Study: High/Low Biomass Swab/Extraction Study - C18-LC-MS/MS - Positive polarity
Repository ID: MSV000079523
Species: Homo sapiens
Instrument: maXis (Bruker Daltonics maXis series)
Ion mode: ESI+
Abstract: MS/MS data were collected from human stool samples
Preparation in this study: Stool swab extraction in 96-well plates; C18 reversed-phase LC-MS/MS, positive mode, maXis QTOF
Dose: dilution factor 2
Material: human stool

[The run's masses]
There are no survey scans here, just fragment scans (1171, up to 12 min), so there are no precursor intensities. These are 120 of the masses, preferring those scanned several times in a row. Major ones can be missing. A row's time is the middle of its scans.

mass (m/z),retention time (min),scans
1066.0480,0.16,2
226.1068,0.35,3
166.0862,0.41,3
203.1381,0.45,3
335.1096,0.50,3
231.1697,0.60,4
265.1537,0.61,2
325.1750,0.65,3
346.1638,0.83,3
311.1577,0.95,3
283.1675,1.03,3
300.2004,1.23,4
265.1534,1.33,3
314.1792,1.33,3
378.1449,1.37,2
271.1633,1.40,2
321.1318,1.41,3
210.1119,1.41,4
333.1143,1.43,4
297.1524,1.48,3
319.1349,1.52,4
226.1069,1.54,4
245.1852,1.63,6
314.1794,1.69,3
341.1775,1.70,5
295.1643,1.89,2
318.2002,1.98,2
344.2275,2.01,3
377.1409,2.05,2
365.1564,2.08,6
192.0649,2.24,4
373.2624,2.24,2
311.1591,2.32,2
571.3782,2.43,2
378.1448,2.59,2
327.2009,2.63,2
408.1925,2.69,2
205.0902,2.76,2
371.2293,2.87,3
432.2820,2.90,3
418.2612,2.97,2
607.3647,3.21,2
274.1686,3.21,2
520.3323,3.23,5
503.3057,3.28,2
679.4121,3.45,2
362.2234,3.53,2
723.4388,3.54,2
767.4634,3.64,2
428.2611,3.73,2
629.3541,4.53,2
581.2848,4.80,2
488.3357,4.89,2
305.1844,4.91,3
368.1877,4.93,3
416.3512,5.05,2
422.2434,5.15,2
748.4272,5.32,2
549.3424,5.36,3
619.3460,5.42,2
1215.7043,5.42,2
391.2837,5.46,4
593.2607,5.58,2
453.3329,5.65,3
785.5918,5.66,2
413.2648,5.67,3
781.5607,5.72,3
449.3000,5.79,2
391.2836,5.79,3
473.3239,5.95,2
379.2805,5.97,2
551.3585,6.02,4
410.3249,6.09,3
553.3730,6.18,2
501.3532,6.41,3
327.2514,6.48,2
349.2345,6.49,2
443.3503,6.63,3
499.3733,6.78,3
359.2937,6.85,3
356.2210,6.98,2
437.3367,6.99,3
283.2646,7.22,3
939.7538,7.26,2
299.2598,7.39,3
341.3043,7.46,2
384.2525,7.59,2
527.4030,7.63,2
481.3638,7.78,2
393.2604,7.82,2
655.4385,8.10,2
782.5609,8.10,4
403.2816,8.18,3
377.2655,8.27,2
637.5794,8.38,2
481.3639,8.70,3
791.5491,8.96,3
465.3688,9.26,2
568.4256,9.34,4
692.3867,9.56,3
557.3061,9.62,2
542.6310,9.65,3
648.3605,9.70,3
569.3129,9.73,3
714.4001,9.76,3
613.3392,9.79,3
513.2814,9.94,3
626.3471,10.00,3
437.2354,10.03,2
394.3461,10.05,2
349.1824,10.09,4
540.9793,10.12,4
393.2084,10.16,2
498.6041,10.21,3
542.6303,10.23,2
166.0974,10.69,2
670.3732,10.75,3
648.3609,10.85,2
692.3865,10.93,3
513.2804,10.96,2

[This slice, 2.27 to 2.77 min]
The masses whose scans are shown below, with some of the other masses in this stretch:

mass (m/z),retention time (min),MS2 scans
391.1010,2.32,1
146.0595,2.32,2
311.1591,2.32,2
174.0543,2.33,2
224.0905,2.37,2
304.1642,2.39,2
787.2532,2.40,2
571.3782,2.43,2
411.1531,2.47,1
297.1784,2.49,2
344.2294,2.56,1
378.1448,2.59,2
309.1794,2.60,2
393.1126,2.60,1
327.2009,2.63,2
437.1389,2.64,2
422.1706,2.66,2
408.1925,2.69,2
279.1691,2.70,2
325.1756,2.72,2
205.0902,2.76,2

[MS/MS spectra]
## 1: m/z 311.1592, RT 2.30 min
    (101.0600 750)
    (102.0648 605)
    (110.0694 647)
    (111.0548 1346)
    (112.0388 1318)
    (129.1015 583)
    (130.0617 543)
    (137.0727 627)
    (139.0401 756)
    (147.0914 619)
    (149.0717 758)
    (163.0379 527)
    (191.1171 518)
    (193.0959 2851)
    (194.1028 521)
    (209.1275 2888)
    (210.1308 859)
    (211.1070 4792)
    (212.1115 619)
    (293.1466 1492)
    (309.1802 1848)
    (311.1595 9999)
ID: Ranked ion formulas (unconfirmed): C15H23N2O5+ 0.87. Top candidate: [M+H]+ of C15H22N2O5. Under C15H23N2O5+: assigned product ions: 211.1070 C10H15N2O3+, 209.1275 C11H17N2O2+, 193.0959 C10H13N2O2+, 191.1171 C11H15N2O+, 163.0379 C9H7O3+, 147.0914 C9H11N2+, 129.1015 C6H13N2O+, 112.0388 C5H6NO2+, 111.0548 C5H7N2O+, 101.0600 C5H9O2+.

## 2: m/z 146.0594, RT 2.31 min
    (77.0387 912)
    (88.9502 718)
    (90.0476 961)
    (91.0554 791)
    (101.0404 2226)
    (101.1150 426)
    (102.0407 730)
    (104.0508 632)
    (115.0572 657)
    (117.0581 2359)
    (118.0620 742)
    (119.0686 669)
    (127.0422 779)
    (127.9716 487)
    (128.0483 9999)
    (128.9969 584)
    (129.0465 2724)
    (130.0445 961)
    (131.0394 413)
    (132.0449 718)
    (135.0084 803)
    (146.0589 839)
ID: Composition C9H8NO+; not identified further. Possibly formed in the source. Estimated probability 0.96.
Assigned peaks: 77.0387 C6H5+ (C3H3NO lost) | 128.0483 C9H6N+ (H2O lost) | 146.0589 precursor

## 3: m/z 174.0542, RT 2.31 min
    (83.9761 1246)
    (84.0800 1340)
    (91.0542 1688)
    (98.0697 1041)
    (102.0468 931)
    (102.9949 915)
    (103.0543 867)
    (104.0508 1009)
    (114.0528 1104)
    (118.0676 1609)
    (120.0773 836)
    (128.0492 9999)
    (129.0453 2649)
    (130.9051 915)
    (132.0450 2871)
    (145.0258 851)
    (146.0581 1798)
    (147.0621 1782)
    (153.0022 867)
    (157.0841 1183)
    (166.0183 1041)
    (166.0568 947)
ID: Ion C10H8NO2+, likely [M+H]+ of C10H7NO2; structure open.

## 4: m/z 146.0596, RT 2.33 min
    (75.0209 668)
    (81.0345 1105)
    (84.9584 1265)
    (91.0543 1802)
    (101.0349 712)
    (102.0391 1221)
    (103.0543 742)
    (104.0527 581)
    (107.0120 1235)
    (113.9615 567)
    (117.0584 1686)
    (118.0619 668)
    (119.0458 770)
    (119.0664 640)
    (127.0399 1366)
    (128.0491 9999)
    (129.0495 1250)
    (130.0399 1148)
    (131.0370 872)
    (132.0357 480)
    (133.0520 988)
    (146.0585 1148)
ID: Composition C9H8NO+; not identified further. Possibly formed in the source. Estimated probability 0.98.
Assigned peaks: 91.0543 C7H7+ (C2HNO lost) | 103.0543 C8H7+ (HNCO lost) | 128.0491 C9H6N+ (H2O lost) | 130.0399 C9H6O+• | 146.0585 precursor

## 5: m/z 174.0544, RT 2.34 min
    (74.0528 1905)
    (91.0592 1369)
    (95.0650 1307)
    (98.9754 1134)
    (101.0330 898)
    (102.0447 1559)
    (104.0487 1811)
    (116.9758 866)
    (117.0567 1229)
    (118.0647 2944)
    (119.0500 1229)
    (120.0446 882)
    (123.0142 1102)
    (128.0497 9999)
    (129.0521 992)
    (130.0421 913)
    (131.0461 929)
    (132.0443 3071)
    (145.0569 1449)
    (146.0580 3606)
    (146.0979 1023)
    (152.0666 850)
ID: Ion C10H8NO2+, likely [M+H]+ of C10H7NO2; structure open. Estimated probability 0.91.
Assigned peaks: 104.0487 C7H6N+ (C3H2O2 lost) | 117.0567 C8H7N+• | 118.0647 C8H8N+ (C2O2 lost) | 120.0446 C7H6NO+ (C3H2O lost) | 128.0497 C9H6N+ (CH2O2 lost) | 132.0443 C8H6NO+ (C2H2O lost)
Candidates, with the chance of each: 1-Nitroso-2-naphthol, O=Nc1c(O)ccc2ccccc12 as [M+H]+, p=8% | (2-oxo-2,3-dihydro-1H-indol-3-yl)acetic acid, O=C(O)CC1C(O)=Nc2ccccc21 as [M+H-H2O]+, p=8% | other, p=84%

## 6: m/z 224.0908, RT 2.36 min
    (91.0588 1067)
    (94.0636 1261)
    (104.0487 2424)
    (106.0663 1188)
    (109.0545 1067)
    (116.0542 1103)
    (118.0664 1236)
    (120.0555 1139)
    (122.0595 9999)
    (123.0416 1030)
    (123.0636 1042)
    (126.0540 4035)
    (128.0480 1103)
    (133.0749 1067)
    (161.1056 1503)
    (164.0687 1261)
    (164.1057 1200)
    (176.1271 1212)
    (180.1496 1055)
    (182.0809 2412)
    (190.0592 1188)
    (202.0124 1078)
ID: Ion C11H14NO4+, likely [M+H]+ of C11H13NO4; structure open. Estimated probability 0.81.
Assigned peaks: 104.0487 C7H6N+ (C4H8O4 lost) | 120.0555 C8H8O+• | 122.0595 C7H8NO+ (C4H6O3 lost) | 126.0540 C6H8NO2+ (C5H6O2 lost) | 128.0480 C9H6N+ | 182.0809 C9H12NO3+ (C2H2O lost)

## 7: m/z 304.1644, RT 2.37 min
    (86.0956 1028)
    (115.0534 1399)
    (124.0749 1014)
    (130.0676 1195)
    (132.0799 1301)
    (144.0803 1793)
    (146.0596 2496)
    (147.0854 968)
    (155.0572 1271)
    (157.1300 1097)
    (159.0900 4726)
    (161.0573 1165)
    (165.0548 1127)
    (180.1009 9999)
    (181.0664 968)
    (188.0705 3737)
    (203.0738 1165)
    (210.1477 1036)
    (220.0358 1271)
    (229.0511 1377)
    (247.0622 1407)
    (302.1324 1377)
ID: Tentatively Val-trp, CC(C)C(N)C(=O)NC(Cc1c[nH]c2ccccc12)C(=O)O or a related isomer (C16H21N3O3, [M+H]+). Estimated probability 0.69.
Assigned peaks: 86.0956 C5H12N+ | 115.0534 C9H7+ (C7H15N3O3 lost) | 124.0749 C7H10NO+ (C9H12N2O2 lost) | 132.0799 C9H10N+ (C7H12N2O3 lost) | 144.0803 C10H10N+ (C6H12N2O3 lost) | 146.0596 C9H8NO+ (C7H14N2O2 lost) | 155.0572 C7H9NO3+• | 161.0573 C8H7N3O+• | 165.0548 C9H9O3+ (C7H13N3 lost) | 180.1009 C10H14NO2+ (C6H8N2O lost) | 188.0705 C11H10NO2+ (C5H12N2O lost) | 210.1477 C12H20NO2+ (C4H2N2O lost)
Candidates, with the chance of each: Val-trp, CC(C)C(N)C(=O)NC(Cc1c[nH]c2ccccc12)C(=O)O as [M+H]+, p=14% | tryptophylvaline, CC(C)C(NC(=O)C(N)Cc1c[nH]c2ccccc12)C(=O)O as [M+H]+, p=14% | 3-(1H-indol-3-yl)-2-(pent-4-enoylamino)propanoic acid, C=CCCC(=O)NC(Cc1c[nH]c2ccccc12)C(=O)O as [M+NH4]+, p=5% | other, p=67%

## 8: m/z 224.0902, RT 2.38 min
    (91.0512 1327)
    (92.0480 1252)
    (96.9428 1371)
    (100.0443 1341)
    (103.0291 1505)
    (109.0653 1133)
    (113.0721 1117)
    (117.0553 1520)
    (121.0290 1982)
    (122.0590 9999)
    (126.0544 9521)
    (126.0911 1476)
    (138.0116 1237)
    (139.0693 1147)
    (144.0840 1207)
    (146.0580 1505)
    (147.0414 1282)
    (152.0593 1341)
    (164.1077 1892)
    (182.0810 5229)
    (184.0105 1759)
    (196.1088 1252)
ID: Composition C11H14NO4+; not identified further. A better scan would help confirm this.

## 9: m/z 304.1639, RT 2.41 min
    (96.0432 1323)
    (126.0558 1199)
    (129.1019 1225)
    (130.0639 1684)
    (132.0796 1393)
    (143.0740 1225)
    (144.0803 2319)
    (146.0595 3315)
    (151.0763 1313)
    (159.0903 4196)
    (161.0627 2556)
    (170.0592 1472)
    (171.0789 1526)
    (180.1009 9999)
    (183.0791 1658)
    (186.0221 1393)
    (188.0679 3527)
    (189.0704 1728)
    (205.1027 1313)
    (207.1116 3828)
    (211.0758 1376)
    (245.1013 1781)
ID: Tentatively Val-trp, CC(C)C(N)C(=O)NC(Cc1c[nH]c2ccccc12)C(=O)O or a related isomer (C16H21N3O3, [M+H]+). A better scan would help confirm this. Estimated probability 0.63.
Assigned peaks: 96.0432 C5H6NO+ | 129.1019 C6H13N2O+ (C10H9NO2 lost) | 130.0639 C9H8N+ (C7H14N2O3 lost) | 132.0796 C9H10N+ (C7H12N2O3 lost) | 144.0803 C10H10N+ (C6H12N2O3 lost) | 146.0595 C9H8NO+ (C7H14N2O2 lost) | 159.0903 C10H11N2+ (C6H11NO3 lost) | 170.0592 C11H8NO+ (C5H14N2O2 lost) | 171.0789 C12H11O+ (C4H11N3O2 lost) | 180.1009 C10H14NO2+ (C6H8N2O lost) | 183.0791 C13H11O+ (C3H11N3O2 lost) | 207.1116 C11H15N2O2+ (C5H7NO lost)
Candidates, with the chance of each: Val-trp, CC(C)C(N)C(=O)NC(Cc1c[nH]c2ccccc12)C(=O)O as [M+H]+, p=12% | tryptophylvaline, CC(C)C(NC(=O)C(N)Cc1c[nH]c2ccccc12)C(=O)O as [M+H]+, p=11% | 3-(1H-indol-3-yl)-2-(pent-4-enoylamino)propanoic acid, C=CCCC(=O)NC(Cc1c[nH]c2ccccc12)C(=O)O as [M+NH4]+, p=4% | other, p=73%

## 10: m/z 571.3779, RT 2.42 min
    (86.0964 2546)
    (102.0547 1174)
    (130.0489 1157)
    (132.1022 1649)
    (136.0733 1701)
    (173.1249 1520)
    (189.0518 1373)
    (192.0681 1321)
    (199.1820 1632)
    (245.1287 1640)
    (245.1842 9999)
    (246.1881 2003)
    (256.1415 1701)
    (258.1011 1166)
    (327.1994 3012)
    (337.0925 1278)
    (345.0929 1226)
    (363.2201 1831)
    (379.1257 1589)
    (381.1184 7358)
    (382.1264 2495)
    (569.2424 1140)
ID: Low-mass fragments fit 130.0489 C5H8NO3+, 102.0547 C4H8NO2+, 86.0964 C5H12N+. Commonly read as 86.0964 (leucine or isoleucine immonium), though other structures fit.

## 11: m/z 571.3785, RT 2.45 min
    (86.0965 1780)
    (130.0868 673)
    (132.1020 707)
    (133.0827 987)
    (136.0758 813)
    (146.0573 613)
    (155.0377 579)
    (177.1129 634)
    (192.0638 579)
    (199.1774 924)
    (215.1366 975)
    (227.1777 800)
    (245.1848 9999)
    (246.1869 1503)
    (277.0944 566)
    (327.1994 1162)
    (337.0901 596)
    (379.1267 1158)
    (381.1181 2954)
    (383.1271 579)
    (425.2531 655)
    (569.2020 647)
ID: Low-mass fragments fit 136.0758 C8H10NO+, 132.1020 C6H14NO2+, 86.0965 C5H12N+. Commonly read as 86.0965 (leucine or isoleucine immonium), though other structures fit.

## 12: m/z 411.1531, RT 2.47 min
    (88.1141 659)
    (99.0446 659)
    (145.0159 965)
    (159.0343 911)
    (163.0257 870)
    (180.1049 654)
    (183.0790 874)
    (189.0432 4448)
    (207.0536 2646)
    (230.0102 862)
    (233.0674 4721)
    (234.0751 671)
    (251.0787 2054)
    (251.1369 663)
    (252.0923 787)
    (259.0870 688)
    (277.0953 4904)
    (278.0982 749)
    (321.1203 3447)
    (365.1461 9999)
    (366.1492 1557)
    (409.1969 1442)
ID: Ranked ion formulas (unconfirmed): C14H27N4O8S+ 0.35. Mass differences fit CH2O2 to 365.1461.

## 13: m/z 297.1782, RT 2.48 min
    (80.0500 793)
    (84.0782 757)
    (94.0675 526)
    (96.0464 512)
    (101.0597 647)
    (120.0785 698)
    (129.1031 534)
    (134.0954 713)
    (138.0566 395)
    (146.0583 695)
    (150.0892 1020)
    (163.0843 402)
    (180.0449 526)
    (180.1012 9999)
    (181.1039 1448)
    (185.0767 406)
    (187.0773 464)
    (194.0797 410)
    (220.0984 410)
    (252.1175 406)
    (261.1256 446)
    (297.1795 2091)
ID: Low-mass fragments fit 134.0954 C9H12N+, 101.0597 C5H9O2+.

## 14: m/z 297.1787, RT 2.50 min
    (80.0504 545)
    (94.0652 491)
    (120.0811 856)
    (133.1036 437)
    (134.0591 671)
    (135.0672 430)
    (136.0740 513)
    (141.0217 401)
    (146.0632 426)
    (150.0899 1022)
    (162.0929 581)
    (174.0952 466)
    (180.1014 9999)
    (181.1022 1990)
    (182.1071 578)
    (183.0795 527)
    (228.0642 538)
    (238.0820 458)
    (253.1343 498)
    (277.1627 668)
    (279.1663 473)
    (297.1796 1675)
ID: Ranked ion formulas (unconfirmed): C15H25N2O4+ 0.43.

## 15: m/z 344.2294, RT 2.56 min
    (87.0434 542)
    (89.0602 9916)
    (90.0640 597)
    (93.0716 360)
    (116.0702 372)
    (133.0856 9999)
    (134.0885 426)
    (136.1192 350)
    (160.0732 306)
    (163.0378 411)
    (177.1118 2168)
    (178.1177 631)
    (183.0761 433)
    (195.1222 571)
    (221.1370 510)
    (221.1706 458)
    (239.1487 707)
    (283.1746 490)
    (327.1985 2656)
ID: C14H30O8, seen as [M+NH4]+; assigned to heptaethylene glycol, OCCOCCOCCOCCOCCOCCOCCO. Estimated probability 0.93.
Assigned peaks: 87.0434 C4H7O2+ | 89.0602 C4H9O2+ | 133.0856 C6H13O3+ | 177.1118 C8H17O4+ | 195.1222 C8H19O5+ (C6H15NO3 lost) | 239.1487 C10H23O6+ (C4H11NO2 lost) | 283.1746 C12H27O7+ (C2H7NO lost)
Candidates for C14H30O8 [M+NH4]+, with the chance of each: heptaethylene glycol, OCCOCCOCCOCCOCCOCCOCCO, p=93% | other, p=7%

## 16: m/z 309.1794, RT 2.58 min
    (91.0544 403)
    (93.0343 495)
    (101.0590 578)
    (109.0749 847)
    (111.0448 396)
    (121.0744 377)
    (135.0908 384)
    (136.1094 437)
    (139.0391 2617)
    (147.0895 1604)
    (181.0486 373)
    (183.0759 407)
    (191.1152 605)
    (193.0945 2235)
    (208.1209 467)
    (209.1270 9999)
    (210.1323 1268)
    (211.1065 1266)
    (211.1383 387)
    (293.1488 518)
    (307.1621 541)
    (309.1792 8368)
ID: Ranked ion formulas (unconfirmed): C16H25N2O4+ 0.18. Low-mass fragments fit 139.0391 C7H7O3+, 109.0749 C6H9N2+.

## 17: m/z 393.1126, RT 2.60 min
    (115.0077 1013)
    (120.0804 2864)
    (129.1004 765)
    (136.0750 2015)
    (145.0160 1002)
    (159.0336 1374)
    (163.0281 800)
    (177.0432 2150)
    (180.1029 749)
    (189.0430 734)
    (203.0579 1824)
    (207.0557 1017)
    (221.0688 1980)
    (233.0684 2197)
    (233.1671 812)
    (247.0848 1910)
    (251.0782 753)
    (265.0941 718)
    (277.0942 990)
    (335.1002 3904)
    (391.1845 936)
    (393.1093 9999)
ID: Low-mass fragments fit 136.0750 C8H10NO+, 120.0804 C8H10N+. Commonly read as 136.0750 (tyrosine immonium), 120.0804 (phenylalanine immonium), though other structures fit.

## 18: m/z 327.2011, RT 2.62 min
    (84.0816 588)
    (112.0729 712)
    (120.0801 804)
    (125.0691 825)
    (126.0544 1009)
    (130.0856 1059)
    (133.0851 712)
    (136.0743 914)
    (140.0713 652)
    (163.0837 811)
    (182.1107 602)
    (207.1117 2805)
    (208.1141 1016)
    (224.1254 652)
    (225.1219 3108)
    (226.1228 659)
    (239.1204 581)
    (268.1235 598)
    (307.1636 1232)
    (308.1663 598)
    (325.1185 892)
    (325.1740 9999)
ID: Ion formula probably C14H31O8+. Another ion of the same compound would help confirm this. Some main peaks are unassigned, so the spectrum may be mixed.

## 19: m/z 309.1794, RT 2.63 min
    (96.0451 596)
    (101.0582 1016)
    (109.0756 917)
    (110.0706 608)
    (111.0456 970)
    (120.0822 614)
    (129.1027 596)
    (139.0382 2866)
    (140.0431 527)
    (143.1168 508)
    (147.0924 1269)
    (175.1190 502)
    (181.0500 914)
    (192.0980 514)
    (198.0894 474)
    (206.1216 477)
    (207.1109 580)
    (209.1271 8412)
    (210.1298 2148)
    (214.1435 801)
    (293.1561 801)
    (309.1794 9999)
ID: Ion formula probably C16H25N2O4+. Estimated probability 0.55.
Assigned peaks: 109.0756 C6H9N2+ | 129.1027 C6H13N2O+ (C10H12O3 lost) | 139.0382 C7H7O3+ (C9H18N2O lost) | 143.1168 C7H15N2O+ (C9H10O3 lost) | 209.1271 C11H17N2O2+ (C5H8O2 lost) | 214.1435 C11H20NO3+ (C5H5NO lost) | 309.1794 precursor

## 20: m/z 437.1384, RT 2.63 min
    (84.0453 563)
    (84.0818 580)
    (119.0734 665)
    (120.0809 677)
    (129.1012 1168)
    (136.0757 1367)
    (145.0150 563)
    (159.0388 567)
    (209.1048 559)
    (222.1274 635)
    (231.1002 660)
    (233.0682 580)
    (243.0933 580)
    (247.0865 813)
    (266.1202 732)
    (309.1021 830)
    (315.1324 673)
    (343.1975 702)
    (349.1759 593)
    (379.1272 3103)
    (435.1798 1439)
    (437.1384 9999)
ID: Low-mass fragments fit 136.0757 C8H10NO+, 120.0809 C8H10N+. Commonly read as 136.0757 (tyrosine immonium), 120.0809 (phenylalanine immonium), though other structures fit.

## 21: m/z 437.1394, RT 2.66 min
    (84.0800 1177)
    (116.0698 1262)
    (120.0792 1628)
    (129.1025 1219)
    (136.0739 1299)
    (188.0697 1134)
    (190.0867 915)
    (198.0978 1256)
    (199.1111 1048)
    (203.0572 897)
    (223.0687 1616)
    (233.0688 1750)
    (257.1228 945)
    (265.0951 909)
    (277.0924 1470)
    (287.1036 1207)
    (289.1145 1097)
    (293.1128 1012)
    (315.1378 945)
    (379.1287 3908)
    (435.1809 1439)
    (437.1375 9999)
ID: Low-mass fragments fit 129.1025 C6H13N2O+, 116.0698 C5H10NO2+, 84.0800 C5H10N+. Commonly read as 84.0800 (lysine or pipecolate immonium), though other structures fit.

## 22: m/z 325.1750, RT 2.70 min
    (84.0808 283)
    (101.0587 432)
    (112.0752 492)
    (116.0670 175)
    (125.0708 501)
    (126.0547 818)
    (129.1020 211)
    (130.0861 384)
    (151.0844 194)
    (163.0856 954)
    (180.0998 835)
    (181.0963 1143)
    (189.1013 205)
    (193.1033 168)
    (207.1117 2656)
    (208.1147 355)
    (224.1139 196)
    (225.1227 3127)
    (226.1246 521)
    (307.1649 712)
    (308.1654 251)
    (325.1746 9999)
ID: Ranked ion formulas (unconfirmed): C16H25N2O5+ 0.93. Top candidate: [M+H]+ of C16H24N2O5. Under C16H25N2O5+: fragment formulas: 307.1649 C16H23N2O4+, 225.1227 C11H17N2O3+, 207.1117 C11H15N2O2+, 189.1013 C11H13N2O+, 181.0963 C9H13N2O2+, 163.0856 C9H11N2O+, 130.0861 C6H12NO2+, 129.1020 C6H13N2O+, 126.0547 C6H8NO2+, 125.0708 C6H9N2O+, 112.0752 C6H10NO+, 101.0587 C5H9O2+, 84.0808 C5H10N+. Mass differences fit H2O to 307.1649.

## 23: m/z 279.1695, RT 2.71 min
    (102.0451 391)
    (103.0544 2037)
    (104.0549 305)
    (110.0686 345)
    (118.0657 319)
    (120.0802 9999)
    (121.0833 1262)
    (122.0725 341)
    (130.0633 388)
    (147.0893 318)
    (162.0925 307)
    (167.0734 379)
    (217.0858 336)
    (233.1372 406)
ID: Ion C15H23N2O3+, likely [M+H]+ of C15H22N2O3; structure open. Estimated probability 0.87. Class: Carboxylic acids and derivatives. A better scan would help confirm this.
Assigned peaks: 103.0544 C8H7+ (C7H16N2O3 lost) | 120.0802 C8H10N+ (C7H13NO3 lost)
Candidates for C15H22N2O3 [M+H]+, with the chance of each: H-Phe-Leu-OH, CC(C)CC(NC(=O)C(N)Cc1ccccc1)C(=O)O, p=12% | Phenylalanylisoleucine, CCC(C)C(NC(=O)C(N)Cc1ccccc1)C(=O)O, p=3% | other, p=85%

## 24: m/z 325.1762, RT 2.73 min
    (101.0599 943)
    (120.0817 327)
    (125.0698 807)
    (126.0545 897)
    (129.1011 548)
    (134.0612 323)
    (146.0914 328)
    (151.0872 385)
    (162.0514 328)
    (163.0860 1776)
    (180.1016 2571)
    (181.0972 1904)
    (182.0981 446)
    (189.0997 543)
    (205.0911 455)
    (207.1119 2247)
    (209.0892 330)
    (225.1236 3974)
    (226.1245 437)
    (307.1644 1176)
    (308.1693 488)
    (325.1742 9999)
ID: Ranked ion formulas (unconfirmed): C16H25N2O5+ 0.20. Mass differences fit H2O to 307.1644. Low-mass fragments fit 126.0545 C6H8NO2+, 101.0599 C5H9O2+.

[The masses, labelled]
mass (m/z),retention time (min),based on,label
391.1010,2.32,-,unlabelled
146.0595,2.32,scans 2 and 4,probably C9H8NO+
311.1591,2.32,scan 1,unlabelled
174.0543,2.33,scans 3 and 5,probably C10H7NO2 [M+H]+
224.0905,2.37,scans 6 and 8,probably C11H13NO4 [M+H]+
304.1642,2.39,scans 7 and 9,"tentatively Val-trp or an isomer, C16H21N3O3 [M+H]+"
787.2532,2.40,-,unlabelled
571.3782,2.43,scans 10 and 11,unlabelled
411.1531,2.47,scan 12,unlabelled
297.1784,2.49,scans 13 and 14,unlabelled
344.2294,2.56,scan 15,"heptaethylene glycol, C14H30O8 [M+NH4]+, usually a lab contaminant"
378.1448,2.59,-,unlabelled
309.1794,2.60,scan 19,tentatively C16H25N2O4+
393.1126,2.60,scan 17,unlabelled
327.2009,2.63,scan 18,tentatively C14H31O8+ (the spectrum may be mixed)
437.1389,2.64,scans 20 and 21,unlabelled
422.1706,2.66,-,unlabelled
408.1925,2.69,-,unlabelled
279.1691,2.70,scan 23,probably C15H22N2O3 [M+H]+
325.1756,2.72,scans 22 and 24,unlabelled
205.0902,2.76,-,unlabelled